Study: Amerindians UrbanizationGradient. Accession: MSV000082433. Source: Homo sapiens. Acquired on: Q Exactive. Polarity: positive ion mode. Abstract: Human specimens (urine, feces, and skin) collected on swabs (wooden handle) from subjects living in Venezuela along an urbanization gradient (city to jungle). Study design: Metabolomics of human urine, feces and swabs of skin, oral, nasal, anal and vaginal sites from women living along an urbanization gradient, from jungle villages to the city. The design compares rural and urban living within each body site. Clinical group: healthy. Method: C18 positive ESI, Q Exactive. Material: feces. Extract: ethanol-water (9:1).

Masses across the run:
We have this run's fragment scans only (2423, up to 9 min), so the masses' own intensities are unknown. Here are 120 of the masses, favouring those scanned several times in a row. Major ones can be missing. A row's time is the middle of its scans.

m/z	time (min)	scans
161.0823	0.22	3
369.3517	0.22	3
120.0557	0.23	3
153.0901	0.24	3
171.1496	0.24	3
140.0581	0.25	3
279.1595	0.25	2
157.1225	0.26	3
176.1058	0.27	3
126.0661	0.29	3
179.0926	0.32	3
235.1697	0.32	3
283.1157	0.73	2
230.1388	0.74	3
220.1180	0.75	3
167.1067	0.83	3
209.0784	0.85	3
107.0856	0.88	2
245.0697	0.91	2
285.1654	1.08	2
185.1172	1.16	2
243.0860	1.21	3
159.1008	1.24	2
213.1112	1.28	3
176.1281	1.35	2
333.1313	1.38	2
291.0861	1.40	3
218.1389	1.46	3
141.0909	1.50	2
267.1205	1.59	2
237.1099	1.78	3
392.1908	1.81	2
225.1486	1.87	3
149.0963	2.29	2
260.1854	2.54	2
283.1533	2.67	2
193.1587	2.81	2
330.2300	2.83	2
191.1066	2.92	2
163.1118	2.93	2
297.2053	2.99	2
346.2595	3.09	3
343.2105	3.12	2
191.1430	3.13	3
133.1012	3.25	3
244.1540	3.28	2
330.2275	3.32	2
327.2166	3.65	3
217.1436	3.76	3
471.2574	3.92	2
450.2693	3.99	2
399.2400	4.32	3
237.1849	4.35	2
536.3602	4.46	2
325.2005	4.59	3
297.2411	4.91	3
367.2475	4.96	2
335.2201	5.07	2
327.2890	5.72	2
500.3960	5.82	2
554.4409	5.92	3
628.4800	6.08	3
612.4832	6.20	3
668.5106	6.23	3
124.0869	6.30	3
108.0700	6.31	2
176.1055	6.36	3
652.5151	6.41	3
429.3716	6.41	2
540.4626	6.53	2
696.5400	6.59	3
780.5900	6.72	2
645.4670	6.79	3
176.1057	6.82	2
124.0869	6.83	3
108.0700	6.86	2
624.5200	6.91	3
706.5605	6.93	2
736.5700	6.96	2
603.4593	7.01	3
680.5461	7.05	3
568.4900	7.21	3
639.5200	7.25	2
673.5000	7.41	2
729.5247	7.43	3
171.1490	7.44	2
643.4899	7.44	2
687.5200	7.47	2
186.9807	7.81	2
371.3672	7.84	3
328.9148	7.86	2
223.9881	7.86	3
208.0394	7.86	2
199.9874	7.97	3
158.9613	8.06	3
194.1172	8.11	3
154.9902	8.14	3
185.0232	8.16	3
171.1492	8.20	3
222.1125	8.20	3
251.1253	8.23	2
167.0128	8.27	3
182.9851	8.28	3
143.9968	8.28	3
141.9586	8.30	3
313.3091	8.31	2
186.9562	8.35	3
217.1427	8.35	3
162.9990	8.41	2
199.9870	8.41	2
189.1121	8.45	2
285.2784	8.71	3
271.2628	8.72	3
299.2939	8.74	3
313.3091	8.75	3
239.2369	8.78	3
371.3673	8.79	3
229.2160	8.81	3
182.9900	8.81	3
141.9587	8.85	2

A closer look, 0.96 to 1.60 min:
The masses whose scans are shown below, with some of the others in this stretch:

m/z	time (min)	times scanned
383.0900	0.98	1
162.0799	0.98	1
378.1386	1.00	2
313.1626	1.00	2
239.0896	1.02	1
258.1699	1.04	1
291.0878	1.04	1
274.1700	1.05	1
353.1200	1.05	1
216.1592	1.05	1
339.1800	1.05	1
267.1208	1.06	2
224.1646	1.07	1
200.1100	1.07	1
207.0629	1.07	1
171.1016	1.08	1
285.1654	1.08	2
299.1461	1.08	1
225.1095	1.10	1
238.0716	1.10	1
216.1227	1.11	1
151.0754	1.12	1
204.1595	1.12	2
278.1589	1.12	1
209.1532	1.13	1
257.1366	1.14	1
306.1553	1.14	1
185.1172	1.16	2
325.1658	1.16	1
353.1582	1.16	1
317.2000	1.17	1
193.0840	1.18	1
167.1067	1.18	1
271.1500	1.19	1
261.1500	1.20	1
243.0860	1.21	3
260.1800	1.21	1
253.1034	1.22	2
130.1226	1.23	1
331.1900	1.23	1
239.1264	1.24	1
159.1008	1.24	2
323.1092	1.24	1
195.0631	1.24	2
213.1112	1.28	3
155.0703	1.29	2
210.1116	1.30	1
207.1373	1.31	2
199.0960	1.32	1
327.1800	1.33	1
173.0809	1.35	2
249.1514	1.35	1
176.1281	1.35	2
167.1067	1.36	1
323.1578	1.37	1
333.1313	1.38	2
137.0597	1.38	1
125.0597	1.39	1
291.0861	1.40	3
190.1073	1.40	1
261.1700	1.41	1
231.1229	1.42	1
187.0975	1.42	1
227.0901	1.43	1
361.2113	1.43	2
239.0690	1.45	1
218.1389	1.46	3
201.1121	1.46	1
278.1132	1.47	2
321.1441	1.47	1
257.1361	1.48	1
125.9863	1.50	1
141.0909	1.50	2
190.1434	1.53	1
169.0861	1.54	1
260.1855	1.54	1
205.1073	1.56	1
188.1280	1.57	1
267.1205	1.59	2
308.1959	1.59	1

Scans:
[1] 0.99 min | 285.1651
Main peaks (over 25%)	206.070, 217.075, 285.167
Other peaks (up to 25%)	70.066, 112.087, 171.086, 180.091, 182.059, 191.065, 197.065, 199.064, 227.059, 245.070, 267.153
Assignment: Fragments with one fitting formula: 70.066 C4H8N+. Possible markers: 70.066 (proline immonium). No confident formula. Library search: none.

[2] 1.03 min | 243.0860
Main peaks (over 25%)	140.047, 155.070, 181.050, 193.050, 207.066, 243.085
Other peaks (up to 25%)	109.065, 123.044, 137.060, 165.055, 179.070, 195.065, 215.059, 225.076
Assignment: Likely formula C11H14O6 ([M+H]+, ion C11H15O6+). (p = 0.98). Class: Organooxygen compounds.
Structure candidates for C11H14O6 [M+H]+, most likely first:
2,3-dihydroxy-1-(4-hydroxy-3,5-dimethoxyphenyl)propan-1-one, COc1cc(C(=O)C(O)CO)cc(OC)c1O 0.48
methyl 2-hydroxy-2-(4-hydroxy-3,5-dimethoxyphenyl)acetate, COC(=O)C(O)c1cc(OC)c(O)c(OC)c1 0.04
none of these 0.48
Peaks:
m/z 109.065 C7H9O+
m/z 123.044 C7H7O2+
m/z 137.060 C8H9O2+
m/z 140.047 C7H8O3+•
m/z 155.070 C8H11O3+ (C3H4O3 lost)
m/z 165.055 C9H9O3+ (C2H6O3 lost)
m/z 179.070 C10H11O3+ (CH2O2 + H2O lost)
m/z 181.050 C9H9O4+ (C2H6O2 lost)
m/z 193.050 C10H9O4+
m/z 195.065 C10H11O4+ (CH4O2 lost)
m/z 207.066 C11H11O4+ (2 H2O lost)
m/z 225.076 C11H13O5+ (H2O lost)
m/z 243.085 C11H15O6+ precursor

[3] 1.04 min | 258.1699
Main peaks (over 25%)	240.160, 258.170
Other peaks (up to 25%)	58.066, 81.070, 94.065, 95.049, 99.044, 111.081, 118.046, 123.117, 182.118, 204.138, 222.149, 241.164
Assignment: The ion is C13H24NO4+. (p = 0.98).
Peaks:
m/z 58.066 C3H8N+
m/z 81.070 C6H9+
m/z 94.065 C6H8N+
m/z 95.049 C6H7O+
m/z 99.044 C5H7O2+
m/z 111.081 C7H11O+
m/z 123.117 C9H15+
m/z 182.118 C10H16NO2+ (C3H8O2 lost)
m/z 204.138 C13H18NO+ (3 H2O lost)
m/z 222.149 C13H20NO2+ (2 H2O lost)
m/z 240.160 C13H22NO3+ (H2O lost)
m/z 258.170 C13H24NO4+ precursor

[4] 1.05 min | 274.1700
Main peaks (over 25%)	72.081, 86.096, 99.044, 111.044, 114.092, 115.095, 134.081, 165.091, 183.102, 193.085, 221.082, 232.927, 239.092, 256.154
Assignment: Fragments with one fitting formula: 114.092 C6H12NO+, 72.081 C4H10N+. No confident formula. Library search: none.

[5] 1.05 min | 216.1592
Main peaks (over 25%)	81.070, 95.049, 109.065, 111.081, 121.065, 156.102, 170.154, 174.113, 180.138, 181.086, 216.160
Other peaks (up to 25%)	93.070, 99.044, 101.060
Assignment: Likely formula C11H21NO3 ([M+H]+, ion C11H22NO3+). (p = 0.89).
Structure candidates for C11H21NO3 [M+H]+, most likely first:
CCC=CCCCNC(C(=O)O)C(C)O 0.06
Ala-C8:0, CCCCCCCC(=O)NC(C)C(=O)O 0.04
2-[methyl(octanoyl)amino]acetic acid, CCCCCCCC(=O)N(C)CC(=O)O 0.03
none of these 0.87
Peaks:
m/z 81.070 C6H9+
m/z 93.070 C7H9+
m/z 95.049 C6H7O+
m/z 99.044 C5H7O2+
m/z 101.060 C5H9O2+
m/z 109.065 C7H9O+
m/z 111.081 C7H11O+
m/z 121.065 C8H9O+
m/z 156.102 C8H14NO2+ (C3H8O lost)
m/z 170.154 C10H20NO+ (CH2O2 lost)
m/z 174.113 C8H16NO3+ (C3H6 lost)
m/z 180.138 C11H18NO+ (2 H2O lost)
m/z 216.160 C11H22NO3+ precursor

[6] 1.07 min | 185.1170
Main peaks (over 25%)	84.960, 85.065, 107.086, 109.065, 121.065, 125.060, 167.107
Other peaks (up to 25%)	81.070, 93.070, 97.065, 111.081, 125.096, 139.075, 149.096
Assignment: Likely formula C10H16O3 ([M+H]+, ion C10H17O3+). (p = 0.83).
Peaks:
m/z 81.070 C6H9+
m/z 85.065 C5H9O+
m/z 93.070 C7H9+ (C3H8O3 lost)
m/z 97.065 C6H9O+ (C4H8O2 lost)
m/z 107.086 C8H11+ (C2H6O3 lost)
m/z 109.065 C7H9O+ (C3H8O2 lost)
m/z 111.081 C7H11O+ (C3H6O2 lost)
m/z 121.065 C8H9O+
m/z 125.060 C7H9O2+ (C3H8O lost)
m/z 139.075 C8H11O2+ (C2H6O lost)
m/z 149.096 C10H13O+ (2 H2O lost)
m/z 167.107 C10H15O2+ (H2O lost)

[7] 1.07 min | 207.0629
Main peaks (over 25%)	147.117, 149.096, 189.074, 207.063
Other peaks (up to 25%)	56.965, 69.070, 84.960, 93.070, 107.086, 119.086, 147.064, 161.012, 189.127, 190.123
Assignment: Fragments with one fitting formula: 107.086 C8H11+, 93.070 C7H9+, 69.070 C5H9+. No confident formula. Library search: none.

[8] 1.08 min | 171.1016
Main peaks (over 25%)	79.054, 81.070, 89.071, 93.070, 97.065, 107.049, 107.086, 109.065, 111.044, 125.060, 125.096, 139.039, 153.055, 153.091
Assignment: Likely formula C9H14O3 ([M+H]+, ion C9H15O3+). (p = 0.92).
Peaks:
m/z 79.054 C6H7+ (C3H8O3 lost)
m/z 81.070 C6H9+ (C3H6O3 lost)
m/z 93.070 C7H9+ (C2H6O3 lost)
m/z 97.065 C6H9O+ (C3H6O2 lost)
m/z 107.049 C7H7O+
m/z 107.086 C8H11+ (CH2O2 + H2O lost)
m/z 109.065 C7H9O+ (C2H6O2 lost)
m/z 111.044 C6H7O2+ (C3H8O lost)
m/z 125.060 C7H9O2+ (C2H6O lost)
m/z 153.091 C9H13O2+ (H2O lost)

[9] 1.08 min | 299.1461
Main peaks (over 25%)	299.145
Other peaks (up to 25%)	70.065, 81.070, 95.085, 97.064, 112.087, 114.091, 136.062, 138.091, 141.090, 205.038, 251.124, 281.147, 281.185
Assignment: Ion formula probably C11H19N6O4+. This scan alone may not settle the call. (p = 0.72).
Peaks:
m/z 70.065 C4H8N+
m/z 81.070 C6H9+
m/z 95.085 C7H11+
m/z 97.064 C6H9O+
m/z 112.087 C5H10N3+
m/z 114.091 C6H12NO+
m/z 136.062 C5H6N5+
m/z 138.091 C8H12NO+
m/z 251.124 C10H15N6O2+ (CH4O2 lost)
m/z 299.145 C11H19N6O4+ precursor

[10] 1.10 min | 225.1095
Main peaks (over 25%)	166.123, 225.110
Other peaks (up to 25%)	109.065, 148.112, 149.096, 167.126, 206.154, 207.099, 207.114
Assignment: Ion formula probably C10H18NaO4+. Some main peaks are unassigned, so the spectrum may be mixed.

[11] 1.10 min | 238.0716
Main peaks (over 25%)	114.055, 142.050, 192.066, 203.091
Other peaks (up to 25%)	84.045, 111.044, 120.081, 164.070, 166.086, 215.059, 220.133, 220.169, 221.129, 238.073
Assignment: Tentatively O=C(CN1C(=O)CCC1C(=O)O)c1ccco1 (C11H11NO5, [M+H]+). (p = 0.53). Class: Carboxylic acids and derivatives.
Structure candidates for C11H11NO5 [M+H]+, most likely first:
O=C(CN1C(=O)CCC1C(=O)O)c1ccco1 0.53
none of these 0.47
Peaks:
m/z 84.045 C4H6NO+
m/z 111.044 C6H7O2+
m/z 114.055 C5H8NO2+
m/z 120.081 C8H10N+
m/z 142.050 C6H8NO3+ (C5H4O2 lost)
m/z 164.070 C9H10NO2+ (C2H2O3 lost)
m/z 166.086 C9H12NO2+ (C2O3 lost)
m/z 192.066 C10H10NO3+ (CH2O2 lost)
m/z 238.073 C11H12NO5+ precursor

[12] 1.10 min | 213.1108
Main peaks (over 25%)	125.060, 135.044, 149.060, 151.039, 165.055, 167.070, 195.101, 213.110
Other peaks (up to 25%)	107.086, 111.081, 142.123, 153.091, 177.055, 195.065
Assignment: Mass differences fit H2O to 195.101. Fragments with one fitting formula: 107.086 C8H11+. No confident formula. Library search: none.

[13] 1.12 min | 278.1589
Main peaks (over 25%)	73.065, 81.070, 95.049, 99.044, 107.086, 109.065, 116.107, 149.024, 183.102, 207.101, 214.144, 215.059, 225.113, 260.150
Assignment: Ion formula probably C12H24NO6+. This scan alone may not settle the call. (p = 0.77).
Peaks:
m/z 73.065 C4H9O+
m/z 81.070 C6H9+
m/z 95.049 C6H7O+
m/z 99.044 C5H7O2+
m/z 107.086 C8H11+
m/z 109.065 C7H9O+
m/z 116.107 C6H14NO+
m/z 149.024 C8H5O3+
m/z 183.102 C10H15O3+
m/z 207.101 C12H15O3+
m/z 214.144 C11H20NO3+ (CH2O2 + H2O lost)
m/z 225.113 C12H17O4+ (2 H2O + NH3 lost)
m/z 260.150 C12H22NO5+ (H2O lost)

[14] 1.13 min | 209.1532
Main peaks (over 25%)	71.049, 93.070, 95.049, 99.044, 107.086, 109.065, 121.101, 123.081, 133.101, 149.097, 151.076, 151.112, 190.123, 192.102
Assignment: Likely formula C13H20O2 ([M+H]+, ion C13H21O2+). (p = 0.83).
Peaks:
m/z 71.049 C4H7O+
m/z 93.070 C7H9+
m/z 95.049 C6H7O+
m/z 99.044 C5H7O2+
m/z 107.086 C8H11+
m/z 109.065 C7H9O+
m/z 149.097 C10H13O+ (C3H8O lost)
m/z 151.076 C9H11O2+ (C4H10 lost)
m/z 151.112 C10H15O+ (C3H6O lost)

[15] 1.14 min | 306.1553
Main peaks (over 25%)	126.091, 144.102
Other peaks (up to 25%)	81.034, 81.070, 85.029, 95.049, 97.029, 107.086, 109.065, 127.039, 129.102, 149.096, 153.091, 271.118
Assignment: The ion is C13H24NO7+. (p = 0.99).
Peaks:
m/z 81.034 C5H5O+
m/z 81.070 C6H9+
m/z 85.029 C4H5O2+
m/z 95.049 C6H7O+
m/z 97.029 C5H5O2+
m/z 107.086 C8H11+
m/z 109.065 C7H9O+
m/z 126.091 C7H12NO+
m/z 127.039 C6H7O3+
m/z 144.102 C7H14NO2+
m/z 149.096 C10H13O+
m/z 153.091 C9H13O2+
m/z 271.118 C13H19O6+ (H2O + NH3 lost)

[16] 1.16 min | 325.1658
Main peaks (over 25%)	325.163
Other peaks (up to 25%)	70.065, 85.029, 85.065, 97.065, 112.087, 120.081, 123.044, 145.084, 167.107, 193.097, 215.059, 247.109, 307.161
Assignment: Formula candidates: C18H21N4O2+ 0.57. Top candidate: [M+H]+ of C18H20N4O2. Assuming C18H21N4O2+: assigned ions: 193.097 C10H13N2O2+, 167.107 C10H15O2+, 123.044 C7H7O2+, 120.081 C8H10N+, 112.087 C5H10N3+, 97.065 C6H9O+, 85.065 C5H9O+, 85.029 C4H5O2+, 70.065 C4H8N+. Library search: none.

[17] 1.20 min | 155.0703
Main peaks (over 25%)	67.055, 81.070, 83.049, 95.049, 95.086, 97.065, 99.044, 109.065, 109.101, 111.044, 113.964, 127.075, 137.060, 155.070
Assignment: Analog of 2-(hydroxymethyl)benzoic acid (O=C(O)c1ccccc1CO); mass difference +2.0157, +H2. Ion C8H11O3+, neutral C8H10O3. Treat the relationship as a lead only.
Peaks:
m/z 67.055 C5H7+ (C3H4O3 lost)
m/z 81.070 C6H9+ (C2H2O3 lost)
m/z 83.049 C5H7O+ (C3H4O2 lost)
m/z 95.049 C6H7O+ (C2H4O2 lost)
m/z 97.065 C6H9O+ (C2H2O2 lost)
m/z 99.044 C5H7O2+ (C3H4O lost)
m/z 109.065 C7H9O+ (CH2O2 lost)
m/z 111.044 C6H7O2+ (C2H4O lost)
m/z 127.075 C7H11O2+ (CO lost)
m/z 137.060 C8H9O2+ (H2O lost)
m/z 155.070 C8H11O3+ precursor

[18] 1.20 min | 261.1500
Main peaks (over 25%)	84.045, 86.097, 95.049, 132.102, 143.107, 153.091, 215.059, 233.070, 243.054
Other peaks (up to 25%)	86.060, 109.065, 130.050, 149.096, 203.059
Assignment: Fragments with one fitting formula: 143.107 C8H15O2+. No confident formula. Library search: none.

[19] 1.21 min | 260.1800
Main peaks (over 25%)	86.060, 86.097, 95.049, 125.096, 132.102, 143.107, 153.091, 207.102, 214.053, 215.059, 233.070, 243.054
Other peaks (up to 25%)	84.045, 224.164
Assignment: Fragments with one fitting formula: 86.097 C5H12N+, 86.060 C4H8NO+, 84.045 C4H6NO+. Possible markers: 86.097 (leucine or isoleucine immonium), 84.045 (glutamate or glutamine fragment). No confident formula. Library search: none.

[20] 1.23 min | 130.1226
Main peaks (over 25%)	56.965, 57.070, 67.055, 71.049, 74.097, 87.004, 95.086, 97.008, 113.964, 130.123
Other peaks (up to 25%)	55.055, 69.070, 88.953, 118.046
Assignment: Likely formula C7H15NO ([M+H]+, ion C7H16NO+).

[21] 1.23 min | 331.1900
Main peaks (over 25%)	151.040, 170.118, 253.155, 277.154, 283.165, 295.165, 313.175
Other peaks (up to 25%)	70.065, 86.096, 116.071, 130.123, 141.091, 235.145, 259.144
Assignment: Fragments with one fitting formula: 116.071 C5H10NO2+, 86.096 C5H12N+, 70.065 C4H8N+. No confident formula. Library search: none.

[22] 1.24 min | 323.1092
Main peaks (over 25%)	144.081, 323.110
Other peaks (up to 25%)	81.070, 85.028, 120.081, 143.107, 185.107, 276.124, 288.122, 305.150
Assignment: Fragments with one fitting formula: 120.081 C8H10N+, 85.028 C4H5O2+, 81.070 C6H9+. No confident formula. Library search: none.

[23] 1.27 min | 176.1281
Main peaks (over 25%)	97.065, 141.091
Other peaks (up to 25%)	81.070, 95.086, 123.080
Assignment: Likely formula C8H14O3 ([M+NH4]+, ion C8H18NO3+). (p = 0.92).
Peaks:
m/z 81.070 C6H9+
m/z 95.086 C7H11+
m/z 97.065 C6H9O+
m/z 141.091 C8H13O2+ (H2O + NH3 lost)

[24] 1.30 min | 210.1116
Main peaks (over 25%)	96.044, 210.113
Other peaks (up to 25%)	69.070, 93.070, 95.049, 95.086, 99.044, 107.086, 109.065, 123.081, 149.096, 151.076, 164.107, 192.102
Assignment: Ion formula probably C11H16NO3+. (p = 0.88).
Peaks:
m/z 69.070 C5H9+
m/z 93.070 C7H9+
m/z 95.049 C6H7O+
m/z 95.086 C7H11+
m/z 96.044 C5H6NO+
m/z 99.044 C5H7O2+
m/z 107.086 C8H11+
m/z 109.065 C7H9O+
m/z 149.096 C10H13O+ (CH3NO2 lost)
m/z 151.076 C9H11O2+ (C2H5NO lost)
m/z 164.107 C10H14NO+ (CH2O2 lost)
m/z 192.102 C11H14NO2+ (H2O lost)
m/z 210.113 C11H16NO3+ precursor

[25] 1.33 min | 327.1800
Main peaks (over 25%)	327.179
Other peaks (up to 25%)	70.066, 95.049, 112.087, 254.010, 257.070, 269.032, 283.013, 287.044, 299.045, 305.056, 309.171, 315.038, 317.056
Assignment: Fragments with one fitting formula: 70.066 C4H8N+. Possible markers: 70.066 (proline immonium). No confident formula. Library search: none.

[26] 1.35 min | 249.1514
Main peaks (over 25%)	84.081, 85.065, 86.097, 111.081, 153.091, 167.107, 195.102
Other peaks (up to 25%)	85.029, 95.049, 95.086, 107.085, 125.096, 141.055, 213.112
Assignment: No confident formula. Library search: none.

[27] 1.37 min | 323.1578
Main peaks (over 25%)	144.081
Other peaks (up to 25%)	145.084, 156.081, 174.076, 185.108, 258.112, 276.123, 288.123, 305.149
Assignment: Likely formula C16H22N2O5 ([M+H]+, ion C16H23N2O5+). (p = 0.96).
Structure candidates for C16H22N2O5 [M+H]+, most likely first:
OCC1OC(O)C(NCCc2c[nH]c3ccccc23)C(O)C1O (in silico) 0.07
NCCc1cn(C2OC(CO)C(O)C(O)C2O)c2ccccc12 0.06
OCC1OC(NCCc2c[nH]c3ccccc23)C(O)C(O)C1O (in silico) 0.03
none of these 0.84
Peaks:
m/z 144.081 C10H10N+
m/z 156.081 C11H10N+
m/z 174.076 C7H12NO4+
m/z 185.108 C12H13N2+
m/z 258.112 C15H16NO3+
m/z 276.123 C15H18NO4+ (CH5NO lost)
m/z 288.123 C16H18NO4+ (H2O + NH3 lost)
m/z 305.149 C16H21N2O4+ (H2O lost)

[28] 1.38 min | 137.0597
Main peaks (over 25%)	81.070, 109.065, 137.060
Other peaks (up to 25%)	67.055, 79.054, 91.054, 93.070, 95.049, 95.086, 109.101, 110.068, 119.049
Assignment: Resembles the [M+H]+ spectrum of 4-Methylcatechol (Cc1ccc(O)c(O)c1, m/z 125.0597); the precursor differs by +C. Likely C8H8O2, observed as [M+H]+. The formula is firmer than the structure.
Peaks:
m/z 67.055 C5H7+ (C3H2O2 lost)
m/z 79.054 C6H7+ (C2H2O2 lost)
m/z 81.070 C6H9+ (C2O2 lost)
m/z 91.054 C7H7+ (CH2O2 lost)
m/z 93.070 C7H9+ (CO2 lost)
m/z 95.049 C6H7O+ (C2H2O lost)
m/z 109.065 C7H9O+ (CO lost)
m/z 119.049 C8H7O+ (H2O lost)
m/z 137.060 C8H9O2+ precursor

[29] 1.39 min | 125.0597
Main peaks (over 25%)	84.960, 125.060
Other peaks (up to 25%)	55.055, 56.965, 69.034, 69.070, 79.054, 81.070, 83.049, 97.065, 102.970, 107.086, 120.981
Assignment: Ion formula probably C7H9O2+.

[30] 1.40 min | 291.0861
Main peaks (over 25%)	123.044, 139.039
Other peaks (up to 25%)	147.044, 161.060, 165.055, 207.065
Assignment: Level 2: epicatechin | C15H14O6 | [M+H]+ | Oc1cc(O)c2c(c1)OC(c1ccc(O)c(O)c1)C(O)C2 The isomer 3`,4,4`,5,7-Pentahydroxyflavan (Oc1cc(O)c2c(c1)OC(c1ccc(O)c(O)c1)CC2O) fits about as well. (Phenylpropanoids and polyketides > Flavonoids).
Peaks:
m/z 123.044 C7H7O2+
m/z 139.039 C7H7O3+
m/z 147.044 C9H7O2+
m/z 161.060 C10H9O2+
m/z 165.055 C9H9O3+
m/z 207.065 C11H11O4+ (C4H4O2 lost)

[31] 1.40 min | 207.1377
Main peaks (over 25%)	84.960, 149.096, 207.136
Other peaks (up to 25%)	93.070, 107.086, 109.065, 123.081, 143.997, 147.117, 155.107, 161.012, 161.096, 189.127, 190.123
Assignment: Likely formula C13H18O2 ([M+H]+, ion C13H19O2+). (p = 0.94).
Peaks:
m/z 93.070 C7H9+
m/z 107.086 C8H11+
m/z 109.065 C7H9O+ (C6H10O lost)
m/z 147.117 C11H15+ (C2H4O2 lost)
m/z 149.096 C10H13O+ (C3H6O lost)
m/z 155.107 C9H15O2+ (C4H4 lost)
m/z 161.096 C11H13O+ (C2H6O lost)
m/z 189.127 C13H17O+ (H2O lost)
m/z 207.136 C13H19O2+ precursor

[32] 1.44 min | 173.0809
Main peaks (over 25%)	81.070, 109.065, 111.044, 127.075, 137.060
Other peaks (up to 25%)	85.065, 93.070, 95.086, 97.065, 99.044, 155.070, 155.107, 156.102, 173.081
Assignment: The ion is C8H13O4+. (p = 1.00).
Peaks:
m/z 81.070 C6H9+ (C2H4O4 lost)
m/z 85.065 C5H9O+ (C3H4O3 lost)
m/z 93.070 C7H9+ (CH4O4 lost)
m/z 95.086 C7H11+ (CH2O4 lost)
m/z 97.065 C6H9O+ (C2H4O3 lost)
m/z 99.044 C5H7O2+ (C3H6O2 lost)
m/z 109.065 C7H9O+ (CH2O2 + H2O lost)
m/z 111.044 C6H7O2+ (C2H6O2 lost)
m/z 127.075 C7H11O2+ (CH2O2 lost)
m/z 137.060 C8H9O2+ (2 H2O lost)
m/z 155.070 C8H11O3+ (H2O lost)
m/z 173.081 C8H13O4+ precursor

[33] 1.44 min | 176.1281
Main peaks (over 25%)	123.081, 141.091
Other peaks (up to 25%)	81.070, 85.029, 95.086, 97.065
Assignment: Likely formula C8H14O3 ([M+NH4]+, ion C8H18NO3+). (p = 0.92).
Peaks:
m/z 81.070 C6H9+
m/z 85.029 C4H5O2+
m/z 95.086 C7H11+
m/z 97.065 C6H9O+
m/z 141.091 C8H13O2+ (H2O + NH3 lost)

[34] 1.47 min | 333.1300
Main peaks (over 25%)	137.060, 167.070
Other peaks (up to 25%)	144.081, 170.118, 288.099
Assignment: Possibly a dimer of the ion at 167.070. Formula candidates: C13H21N2O8+ 0.30. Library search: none.

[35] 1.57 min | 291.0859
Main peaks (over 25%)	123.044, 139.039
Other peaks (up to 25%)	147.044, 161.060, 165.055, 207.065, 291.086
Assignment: Level 2: epicatechin | C15H14O6 | [M+H]+ | Oc1cc(O)c2c(c1)OC(c1ccc(O)c(O)c1)C(O)C2 Alternative with the same formula: 3`,4,4`,5,7-Pentahydroxyflavan (Oc1cc(O)c2c(c1)OC(c1ccc(O)c(O)c1)CC2O).
Peaks:
m/z 123.044 C7H7O2+
m/z 139.039 C7H7O3+
m/z 147.044 C9H7O2+
m/z 161.060 C10H9O2+
m/z 165.055 C9H9O3+
m/z 207.065 C11H11O4+ (C4H4O2 lost)
m/z 291.086 C15H15O6+ precursor

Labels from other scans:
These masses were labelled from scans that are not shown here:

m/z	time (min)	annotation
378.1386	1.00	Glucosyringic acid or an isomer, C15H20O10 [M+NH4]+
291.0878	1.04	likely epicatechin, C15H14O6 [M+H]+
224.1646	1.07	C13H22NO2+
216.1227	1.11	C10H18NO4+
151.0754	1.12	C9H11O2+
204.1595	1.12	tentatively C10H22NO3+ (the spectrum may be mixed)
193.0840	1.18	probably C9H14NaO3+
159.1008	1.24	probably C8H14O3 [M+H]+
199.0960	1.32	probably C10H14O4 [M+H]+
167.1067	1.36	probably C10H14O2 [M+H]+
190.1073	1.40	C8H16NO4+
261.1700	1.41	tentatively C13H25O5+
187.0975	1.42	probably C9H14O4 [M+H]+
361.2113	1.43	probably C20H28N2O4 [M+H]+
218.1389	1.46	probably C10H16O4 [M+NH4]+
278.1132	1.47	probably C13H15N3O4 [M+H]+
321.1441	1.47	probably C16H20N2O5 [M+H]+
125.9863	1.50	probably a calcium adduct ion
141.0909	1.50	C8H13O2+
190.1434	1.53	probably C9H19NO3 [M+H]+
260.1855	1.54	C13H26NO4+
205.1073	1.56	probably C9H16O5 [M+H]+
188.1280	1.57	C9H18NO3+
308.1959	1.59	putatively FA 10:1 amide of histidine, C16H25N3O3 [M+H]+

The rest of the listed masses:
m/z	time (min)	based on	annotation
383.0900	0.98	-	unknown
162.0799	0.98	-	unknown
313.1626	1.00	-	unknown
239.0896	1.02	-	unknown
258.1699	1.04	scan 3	C13H24NO4+
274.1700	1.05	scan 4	unknown
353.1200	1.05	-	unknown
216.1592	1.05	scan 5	probably C11H21NO3 [M+H]+
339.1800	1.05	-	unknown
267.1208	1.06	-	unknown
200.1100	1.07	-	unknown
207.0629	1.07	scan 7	unknown
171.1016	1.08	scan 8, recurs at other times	probably C9H14O3 [M+H]+ (perhaps background, or a peak's tail)
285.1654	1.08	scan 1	unknown
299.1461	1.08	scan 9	tentatively C11H19N6O4+
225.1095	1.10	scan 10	tentatively C10H18NaO4+ (the spectrum may be mixed)
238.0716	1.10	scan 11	tentatively O=C(CN1C(=O)CCC1C(=O)O)c1ccco1, C11H11NO5 [M+H]+
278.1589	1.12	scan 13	tentatively C12H24NO6+
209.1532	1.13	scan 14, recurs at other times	probably C13H20O2 [M+H]+ (perhaps background, or a peak's tail)
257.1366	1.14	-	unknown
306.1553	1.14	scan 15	C13H24NO7+
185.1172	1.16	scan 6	probably C10H16O3 [M+H]+
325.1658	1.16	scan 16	unknown
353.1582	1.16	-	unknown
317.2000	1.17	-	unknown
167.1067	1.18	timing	probably [M+H-H2O]+ of the molecule that gives 185.1172 (C10H16O3)
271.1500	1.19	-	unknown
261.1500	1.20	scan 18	unknown
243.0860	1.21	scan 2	probably C11H14O6 [M+H]+
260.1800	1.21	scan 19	unknown
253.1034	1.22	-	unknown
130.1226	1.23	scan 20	probably C7H15NO [M+H]+
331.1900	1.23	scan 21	unknown
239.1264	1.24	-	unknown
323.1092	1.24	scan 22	unknown
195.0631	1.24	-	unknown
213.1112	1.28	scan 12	unknown
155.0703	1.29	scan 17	C8H11O3+
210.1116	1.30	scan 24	tentatively C11H16NO3+
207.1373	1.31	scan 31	probably C13H18O2 [M+H]+
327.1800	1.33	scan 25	unknown
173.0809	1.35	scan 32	C8H13O4+
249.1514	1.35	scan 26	unknown
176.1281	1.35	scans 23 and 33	probably C8H14O3 [M+NH4]+
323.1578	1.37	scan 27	probably C16H22N2O5 [M+H]+
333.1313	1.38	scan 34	unknown
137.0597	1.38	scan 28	probably C8H8O2 [M+H]+
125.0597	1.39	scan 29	tentatively C7H9O2+
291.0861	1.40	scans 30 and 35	putatively epicatechin or an isomer, C15H14O6 [M+H]+
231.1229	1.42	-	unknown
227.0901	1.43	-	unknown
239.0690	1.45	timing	probably [M+K]+ of the molecule that gives 218.1389 (C10H16O4)
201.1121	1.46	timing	probably [M+H]+ of the molecule that gives 218.1389 (C10H16O4)
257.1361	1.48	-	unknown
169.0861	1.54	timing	probably [M+H-2H2O]+ of the molecule that gives 205.1073 (C9H16O5)
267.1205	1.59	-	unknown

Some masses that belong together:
- At 1.16 min, 2 masses probably come from one molecule, C10H16O3: 185.1172 [M+H]+ and 167.1067 [M+H-H2O]+.
- At 1.46 min, 3 masses probably come from one molecule, C10H16O4: 218.1389 [M+NH4]+, 201.1121 [M+H]+ and 239.0690 [M+K]+.
- At 1.56 min, 2 masses probably come from one molecule, C9H16O5: 205.1073 [M+H]+ and 169.0861 [M+H-2H2O]+.